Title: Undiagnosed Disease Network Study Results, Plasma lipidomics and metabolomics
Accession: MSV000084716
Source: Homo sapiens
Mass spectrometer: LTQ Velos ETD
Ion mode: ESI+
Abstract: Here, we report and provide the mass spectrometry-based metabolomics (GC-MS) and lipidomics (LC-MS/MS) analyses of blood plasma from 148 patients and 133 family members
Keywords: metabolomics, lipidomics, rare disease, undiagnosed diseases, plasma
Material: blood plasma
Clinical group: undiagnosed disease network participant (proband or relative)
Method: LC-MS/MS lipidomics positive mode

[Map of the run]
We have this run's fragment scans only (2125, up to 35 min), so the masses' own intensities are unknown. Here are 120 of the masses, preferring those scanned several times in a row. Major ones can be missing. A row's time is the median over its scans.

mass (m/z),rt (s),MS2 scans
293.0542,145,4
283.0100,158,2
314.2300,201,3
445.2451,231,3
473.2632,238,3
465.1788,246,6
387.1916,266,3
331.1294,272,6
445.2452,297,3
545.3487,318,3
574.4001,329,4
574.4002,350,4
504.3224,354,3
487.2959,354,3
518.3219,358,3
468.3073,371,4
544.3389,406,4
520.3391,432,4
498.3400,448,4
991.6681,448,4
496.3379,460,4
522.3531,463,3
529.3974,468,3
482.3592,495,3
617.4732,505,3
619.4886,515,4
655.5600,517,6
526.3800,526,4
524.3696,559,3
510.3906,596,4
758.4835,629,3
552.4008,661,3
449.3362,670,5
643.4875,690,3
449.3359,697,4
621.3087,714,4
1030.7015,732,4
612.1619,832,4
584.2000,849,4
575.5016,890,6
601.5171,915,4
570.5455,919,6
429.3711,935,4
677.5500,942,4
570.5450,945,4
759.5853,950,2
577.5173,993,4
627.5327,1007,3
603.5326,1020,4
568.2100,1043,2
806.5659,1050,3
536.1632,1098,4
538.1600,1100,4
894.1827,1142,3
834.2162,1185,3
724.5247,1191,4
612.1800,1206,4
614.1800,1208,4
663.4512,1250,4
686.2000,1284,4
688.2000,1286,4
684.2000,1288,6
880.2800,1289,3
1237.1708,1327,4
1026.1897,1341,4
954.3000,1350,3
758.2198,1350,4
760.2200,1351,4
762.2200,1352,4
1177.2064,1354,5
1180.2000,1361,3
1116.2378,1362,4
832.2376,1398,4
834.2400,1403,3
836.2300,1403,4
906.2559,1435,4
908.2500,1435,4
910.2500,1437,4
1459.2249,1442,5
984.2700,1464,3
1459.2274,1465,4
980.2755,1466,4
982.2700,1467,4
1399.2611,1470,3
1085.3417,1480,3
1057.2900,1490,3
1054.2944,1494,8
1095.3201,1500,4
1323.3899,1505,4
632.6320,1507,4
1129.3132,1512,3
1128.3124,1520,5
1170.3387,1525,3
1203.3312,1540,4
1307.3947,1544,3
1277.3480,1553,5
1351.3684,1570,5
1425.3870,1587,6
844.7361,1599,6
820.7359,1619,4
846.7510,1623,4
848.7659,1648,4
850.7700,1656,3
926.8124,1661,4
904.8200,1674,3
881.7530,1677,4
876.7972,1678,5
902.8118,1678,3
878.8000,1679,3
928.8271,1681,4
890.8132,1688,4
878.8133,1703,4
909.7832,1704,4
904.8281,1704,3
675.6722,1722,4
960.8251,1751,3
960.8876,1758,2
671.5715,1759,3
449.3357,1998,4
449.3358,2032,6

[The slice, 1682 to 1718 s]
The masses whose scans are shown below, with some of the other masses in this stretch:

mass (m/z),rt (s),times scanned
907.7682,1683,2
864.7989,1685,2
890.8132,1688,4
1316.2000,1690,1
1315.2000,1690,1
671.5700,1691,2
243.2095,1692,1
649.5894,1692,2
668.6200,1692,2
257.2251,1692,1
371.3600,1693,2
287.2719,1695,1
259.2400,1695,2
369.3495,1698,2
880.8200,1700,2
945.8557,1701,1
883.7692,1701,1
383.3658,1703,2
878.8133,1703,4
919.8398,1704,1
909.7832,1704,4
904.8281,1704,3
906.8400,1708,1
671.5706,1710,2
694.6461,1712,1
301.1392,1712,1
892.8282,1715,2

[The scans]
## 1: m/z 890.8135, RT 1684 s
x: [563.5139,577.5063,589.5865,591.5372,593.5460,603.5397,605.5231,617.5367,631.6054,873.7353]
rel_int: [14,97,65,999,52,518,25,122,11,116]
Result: Ion formula C56H108NO6+; adduct and structure open. A better scan would help confirm this.

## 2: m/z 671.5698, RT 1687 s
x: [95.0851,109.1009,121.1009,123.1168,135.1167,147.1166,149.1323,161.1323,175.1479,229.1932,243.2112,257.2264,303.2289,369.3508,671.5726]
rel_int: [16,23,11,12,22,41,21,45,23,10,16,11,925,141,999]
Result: Tentatively the lipid CE 18:2 (C45H76O2, [M+Na]+).
Peak formulas, by exact mass:
- 147.1166 C11H15+
- 161.1323 C12H17+
- 303.2289 C18H32NaO2+
- 369.3508 C27H45+
- 671.5726 precursor

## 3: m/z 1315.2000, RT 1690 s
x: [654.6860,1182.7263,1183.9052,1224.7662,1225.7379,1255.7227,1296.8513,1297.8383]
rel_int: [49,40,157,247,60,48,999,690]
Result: Tentative composition C90H156NO4+. This ion alone may not settle the call. Some main peaks are unassigned, so the spectrum may be mixed.

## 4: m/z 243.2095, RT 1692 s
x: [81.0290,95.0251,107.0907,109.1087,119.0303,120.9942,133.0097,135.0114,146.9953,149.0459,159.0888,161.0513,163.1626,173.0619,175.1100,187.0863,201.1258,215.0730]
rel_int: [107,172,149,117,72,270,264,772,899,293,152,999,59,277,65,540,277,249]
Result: Ion formula C18H27+; adduct and structure open. A better scan would help confirm this. Some main peaks are unassigned, so the spectrum may be mixed.

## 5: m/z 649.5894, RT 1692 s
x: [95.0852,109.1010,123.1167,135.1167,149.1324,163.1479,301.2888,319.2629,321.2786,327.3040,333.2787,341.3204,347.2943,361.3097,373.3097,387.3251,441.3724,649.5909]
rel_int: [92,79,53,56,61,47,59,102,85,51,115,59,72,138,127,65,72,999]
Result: Elutes with scan 2, and the two masses fit one molecule, C45H76O2, as [M+Na]+ there and [M+H]+ here. Tentatively the lipid CE 18:2 (C45H76O2, [M+H]+).
Peak formulas, by exact mass:
- 95.0852 C7H11+
- 109.1010 C8H13+
- 123.1167 C9H15+
- 135.1167 C10H15+
- 149.1324 C11H17+
- 163.1479 C12H19+
- 301.2888 C22H37+
- 319.2629 C21H35O2+
- 321.2786 C21H37O2+
- 327.3040 C24H39+
- 333.2787 C22H37O2+
- 341.3204 C25H41+
- 347.2943 C23H39O2+
- 361.3097 C24H41O2+
- 373.3097 C25H41O2+
- 387.3251 C26H43O2+
- 441.3724 C30H49O2+
- 649.5909 precursor

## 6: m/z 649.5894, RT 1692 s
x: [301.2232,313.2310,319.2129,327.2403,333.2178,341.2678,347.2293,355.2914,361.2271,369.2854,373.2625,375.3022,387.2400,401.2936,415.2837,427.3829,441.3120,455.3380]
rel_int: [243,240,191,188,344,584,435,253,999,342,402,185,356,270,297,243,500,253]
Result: Elutes with scan 2, and the two masses fit one molecule, C45H76O2, as [M+Na]+ there and [M+H]+ here. The ion is then C45H77O2+.

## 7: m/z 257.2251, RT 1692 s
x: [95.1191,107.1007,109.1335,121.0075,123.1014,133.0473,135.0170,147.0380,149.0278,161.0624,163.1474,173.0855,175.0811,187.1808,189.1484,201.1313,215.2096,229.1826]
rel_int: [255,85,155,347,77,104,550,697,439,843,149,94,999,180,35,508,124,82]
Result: Ion formula C19H29+; adduct and structure open. A better scan would help confirm this. Some main peaks are unassigned, so the spectrum may be mixed.

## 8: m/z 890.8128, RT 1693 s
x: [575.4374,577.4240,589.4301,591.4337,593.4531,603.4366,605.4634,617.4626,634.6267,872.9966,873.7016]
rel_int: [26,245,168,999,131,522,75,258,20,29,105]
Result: Tentative composition C56H108NO6+. Some main peaks are unassigned, so the spectrum may be mixed.

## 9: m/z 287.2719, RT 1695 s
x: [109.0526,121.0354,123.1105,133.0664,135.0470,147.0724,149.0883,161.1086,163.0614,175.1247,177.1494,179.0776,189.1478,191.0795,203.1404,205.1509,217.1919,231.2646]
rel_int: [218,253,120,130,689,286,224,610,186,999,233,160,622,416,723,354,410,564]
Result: Ion formula C21H35+; adduct and structure open. A better scan would help confirm this. Some main peaks are unassigned, so the spectrum may be mixed.

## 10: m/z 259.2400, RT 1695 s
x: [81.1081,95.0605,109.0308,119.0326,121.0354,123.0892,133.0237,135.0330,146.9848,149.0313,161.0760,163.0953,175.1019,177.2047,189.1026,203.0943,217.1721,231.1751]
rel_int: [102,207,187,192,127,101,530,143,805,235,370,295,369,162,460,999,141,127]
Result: Ion formula C19H31+; adduct and structure open. A better scan would help confirm this. Some main peaks are unassigned, so the spectrum may be mixed.

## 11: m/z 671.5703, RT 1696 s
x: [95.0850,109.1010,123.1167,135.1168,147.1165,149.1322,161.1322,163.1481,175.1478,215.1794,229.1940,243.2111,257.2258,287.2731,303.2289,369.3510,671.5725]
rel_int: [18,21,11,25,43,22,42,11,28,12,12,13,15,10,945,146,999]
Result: Tentatively the lipid CE 18:2 (C45H76O2, [M+Na]+).
Peak formulas, by exact mass:
- 147.1165 C11H15+
- 161.1322 C12H17+
- 303.2289 C18H32NaO2+
- 369.3510 C27H45+
- 671.5725 precursor

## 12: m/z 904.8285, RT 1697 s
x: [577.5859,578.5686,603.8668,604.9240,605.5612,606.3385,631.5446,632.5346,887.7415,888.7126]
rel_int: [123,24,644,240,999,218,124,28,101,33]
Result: Tentative composition C57H110NO6+. Some main peaks are unassigned, so the spectrum may be mixed.

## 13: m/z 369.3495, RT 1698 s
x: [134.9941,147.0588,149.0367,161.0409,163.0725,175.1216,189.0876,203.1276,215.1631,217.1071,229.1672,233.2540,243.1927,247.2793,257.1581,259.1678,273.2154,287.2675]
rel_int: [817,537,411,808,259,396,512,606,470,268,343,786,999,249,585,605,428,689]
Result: Ion formula C27H45+; adduct and structure open. A better scan would help confirm this. Some main peaks are unassigned, so the spectrum may be mixed.

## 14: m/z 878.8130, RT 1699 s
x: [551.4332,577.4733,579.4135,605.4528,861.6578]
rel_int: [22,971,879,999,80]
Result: Tentative composition C55H108NO6+. Some main peaks are unassigned, so the spectrum may be mixed.

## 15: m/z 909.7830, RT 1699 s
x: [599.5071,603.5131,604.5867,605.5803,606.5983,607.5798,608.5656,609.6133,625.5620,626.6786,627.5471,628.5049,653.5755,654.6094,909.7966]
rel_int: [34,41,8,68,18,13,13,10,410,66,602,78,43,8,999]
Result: Ion formula C57H106NaO6+; adduct and structure open. A better scan would help confirm this. Some main peaks are unassigned, so the spectrum may be mixed.

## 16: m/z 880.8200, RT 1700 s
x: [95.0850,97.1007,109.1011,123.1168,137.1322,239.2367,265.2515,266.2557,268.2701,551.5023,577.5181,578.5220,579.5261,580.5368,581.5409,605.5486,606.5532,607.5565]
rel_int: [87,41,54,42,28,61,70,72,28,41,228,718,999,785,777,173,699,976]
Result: Ion formula C55H108NO6+; adduct and structure open. The selected precursor is its M+2 isotope peak.

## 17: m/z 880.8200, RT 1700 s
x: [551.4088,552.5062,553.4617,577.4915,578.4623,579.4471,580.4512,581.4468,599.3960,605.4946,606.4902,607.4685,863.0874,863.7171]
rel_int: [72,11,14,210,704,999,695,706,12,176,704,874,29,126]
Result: Tentative composition C55H108NO6+. The selected precursor is its M+2 isotope peak.

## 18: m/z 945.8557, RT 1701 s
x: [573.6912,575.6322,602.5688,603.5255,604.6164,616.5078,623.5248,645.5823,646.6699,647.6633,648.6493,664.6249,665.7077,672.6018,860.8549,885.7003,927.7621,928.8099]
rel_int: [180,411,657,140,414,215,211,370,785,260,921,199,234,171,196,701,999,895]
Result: Tentative composition C59H113N2O6+. This ion alone may not settle the call.
Peak formulas, by exact mass:
- 602.5688 C36H76NO5+
- 616.5078 C39H68O5+•
- 623.5248 C38H71O6+
- 645.5823 C42H77O4+
- 664.6249 C42H82NO4+

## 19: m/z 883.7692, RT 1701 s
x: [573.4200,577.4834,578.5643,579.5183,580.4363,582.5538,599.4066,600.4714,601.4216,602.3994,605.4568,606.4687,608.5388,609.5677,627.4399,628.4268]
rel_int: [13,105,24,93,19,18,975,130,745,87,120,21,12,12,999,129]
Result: Ion formula C55H104NaO6+; adduct and structure open. A better scan would help confirm this. Some main peaks are unassigned, so the spectrum may be mixed.

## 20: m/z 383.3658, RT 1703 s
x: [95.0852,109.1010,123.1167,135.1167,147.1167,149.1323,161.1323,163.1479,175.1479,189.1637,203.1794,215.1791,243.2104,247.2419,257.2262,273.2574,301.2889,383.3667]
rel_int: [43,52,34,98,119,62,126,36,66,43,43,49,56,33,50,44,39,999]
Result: Ion formula C28H47+; adduct and structure open. Likely class: Steroids and steroid derivatives.
Peak formulas, by exact mass:
- 95.0852 C7H11+
- 109.1010 C8H13+
- 123.1167 C9H15+
- 135.1167 C10H15+
- 147.1167 C11H15+
- 149.1323 C11H17+
- 161.1323 C12H17+
- 163.1479 C12H19+
- 175.1479 C13H19+
- 189.1637 C14H21+
- 203.1794 C15H23+
- 215.1791 C16H23+
- 243.2104 C18H27+
- 247.2419 C18H31+
- 257.2262 C19H29+
- 273.2574 C20H33+
- 301.2889 C22H37+ (loss of C6H10)
- 383.3667 precursor

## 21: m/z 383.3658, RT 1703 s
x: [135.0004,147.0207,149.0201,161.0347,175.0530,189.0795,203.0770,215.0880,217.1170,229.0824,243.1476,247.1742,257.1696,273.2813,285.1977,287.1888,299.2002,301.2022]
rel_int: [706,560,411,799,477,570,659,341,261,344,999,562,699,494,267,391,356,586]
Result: Ion formula C28H47+; adduct and structure open. A better scan would help confirm this. Some main peaks are unassigned, so the spectrum may be mixed.

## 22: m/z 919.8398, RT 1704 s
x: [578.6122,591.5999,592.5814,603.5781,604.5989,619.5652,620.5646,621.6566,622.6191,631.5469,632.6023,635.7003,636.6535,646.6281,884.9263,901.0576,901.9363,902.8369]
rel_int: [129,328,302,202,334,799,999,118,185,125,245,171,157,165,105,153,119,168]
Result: Tentative composition C57H111N2O6+. This ion alone may not settle the call.

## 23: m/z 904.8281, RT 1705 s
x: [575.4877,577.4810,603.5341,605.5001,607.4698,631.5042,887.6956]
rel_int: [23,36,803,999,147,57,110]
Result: Tentative composition C57H110NO6+. Likely class: Glycerolipids.
Peak formulas, by exact mass:
- 603.5341 C39H71O4+
- 605.5001 C37H67NO5+•

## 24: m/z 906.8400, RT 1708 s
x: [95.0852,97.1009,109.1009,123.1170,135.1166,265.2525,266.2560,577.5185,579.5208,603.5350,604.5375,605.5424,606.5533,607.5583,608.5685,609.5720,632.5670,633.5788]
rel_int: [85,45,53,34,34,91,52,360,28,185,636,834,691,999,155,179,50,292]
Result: Tentative composition C57H110NO6+. The selected precursor is its M+2 isotope peak.

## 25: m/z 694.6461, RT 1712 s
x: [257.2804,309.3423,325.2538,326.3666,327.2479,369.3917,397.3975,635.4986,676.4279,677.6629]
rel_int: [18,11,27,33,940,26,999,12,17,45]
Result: Tentative composition C47H84NO2+. A better scan would help confirm this. Some main peaks are unassigned, so the spectrum may be mixed.

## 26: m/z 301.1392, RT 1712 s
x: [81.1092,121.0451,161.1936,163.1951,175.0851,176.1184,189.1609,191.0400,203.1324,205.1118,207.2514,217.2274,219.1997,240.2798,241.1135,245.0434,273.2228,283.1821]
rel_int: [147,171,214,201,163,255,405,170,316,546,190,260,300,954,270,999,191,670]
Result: Tentative composition C16H22NaO4+. A better scan would help confirm this. Some main peaks are unassigned, so the spectrum may be mixed.

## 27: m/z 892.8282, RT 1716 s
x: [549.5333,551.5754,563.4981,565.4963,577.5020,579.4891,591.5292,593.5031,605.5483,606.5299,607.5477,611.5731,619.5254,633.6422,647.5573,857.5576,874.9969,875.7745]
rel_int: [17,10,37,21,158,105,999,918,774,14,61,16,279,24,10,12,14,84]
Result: Ion formula C56H110NO6+; adduct and structure open. Likely class: Glycerolipids. A better scan would help confirm this.
Peak formulas, by exact mass:
- 593.5031 C36H67NO5+•
- 605.5483 C39H73O4+

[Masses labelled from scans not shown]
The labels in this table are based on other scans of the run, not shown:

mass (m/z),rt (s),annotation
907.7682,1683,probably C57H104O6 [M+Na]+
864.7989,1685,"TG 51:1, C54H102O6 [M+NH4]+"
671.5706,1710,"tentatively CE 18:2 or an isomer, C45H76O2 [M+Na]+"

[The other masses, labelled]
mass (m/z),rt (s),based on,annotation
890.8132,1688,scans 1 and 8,probably C56H108NO6+
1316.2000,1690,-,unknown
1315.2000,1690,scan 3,tentatively C90H156NO4+ (the spectrum may be mixed)
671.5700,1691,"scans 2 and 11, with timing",probably [M+Na]+ of the molecule that gives 649.5894 (tentatively CE 18:2)
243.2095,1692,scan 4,probably C18H27+ (the spectrum may be mixed)
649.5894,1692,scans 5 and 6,"tentatively CE 18:2, C45H76O2 [M+H]+"
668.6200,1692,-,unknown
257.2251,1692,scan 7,probably C19H29+ (the spectrum may be mixed)
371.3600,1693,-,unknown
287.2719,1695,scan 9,probably C21H35+ (the spectrum may be mixed)
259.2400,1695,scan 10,probably C19H31+ (the spectrum may be mixed)
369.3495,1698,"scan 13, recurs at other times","probably C27H45+ (the spectrum may be mixed) (perhaps background, or a peak's tail)"
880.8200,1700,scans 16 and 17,perhaps an isotope peak of C55H108NO6+
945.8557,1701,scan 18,tentatively C59H113N2O6+
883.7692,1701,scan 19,probably C55H104NaO6+ (the spectrum may be mixed)
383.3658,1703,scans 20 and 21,C28H47+
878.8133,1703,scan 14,tentatively C55H108NO6+ (the spectrum may be mixed)
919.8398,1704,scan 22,tentatively C57H111N2O6+
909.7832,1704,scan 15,probably C57H106NaO6+ (the spectrum may be mixed)
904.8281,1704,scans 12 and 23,tentatively C57H110NO6+ (the spectrum may be mixed)
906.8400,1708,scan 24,perhaps an isotope peak of C57H110NO6+
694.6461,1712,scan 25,tentatively C47H84NO2+ (the spectrum may be mixed)
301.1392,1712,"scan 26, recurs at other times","tentatively C16H22NaO4+ (the spectrum may be mixed) (perhaps background, or a peak's tail)"
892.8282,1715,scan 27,probably C56H110NO6+

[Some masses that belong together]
- At 1692 s, 2 masses probably come from one molecule, tentatively CE 18:2 (C45H76O2): 649.5894 [M+H]+ and 671.5700 [M+Na]+.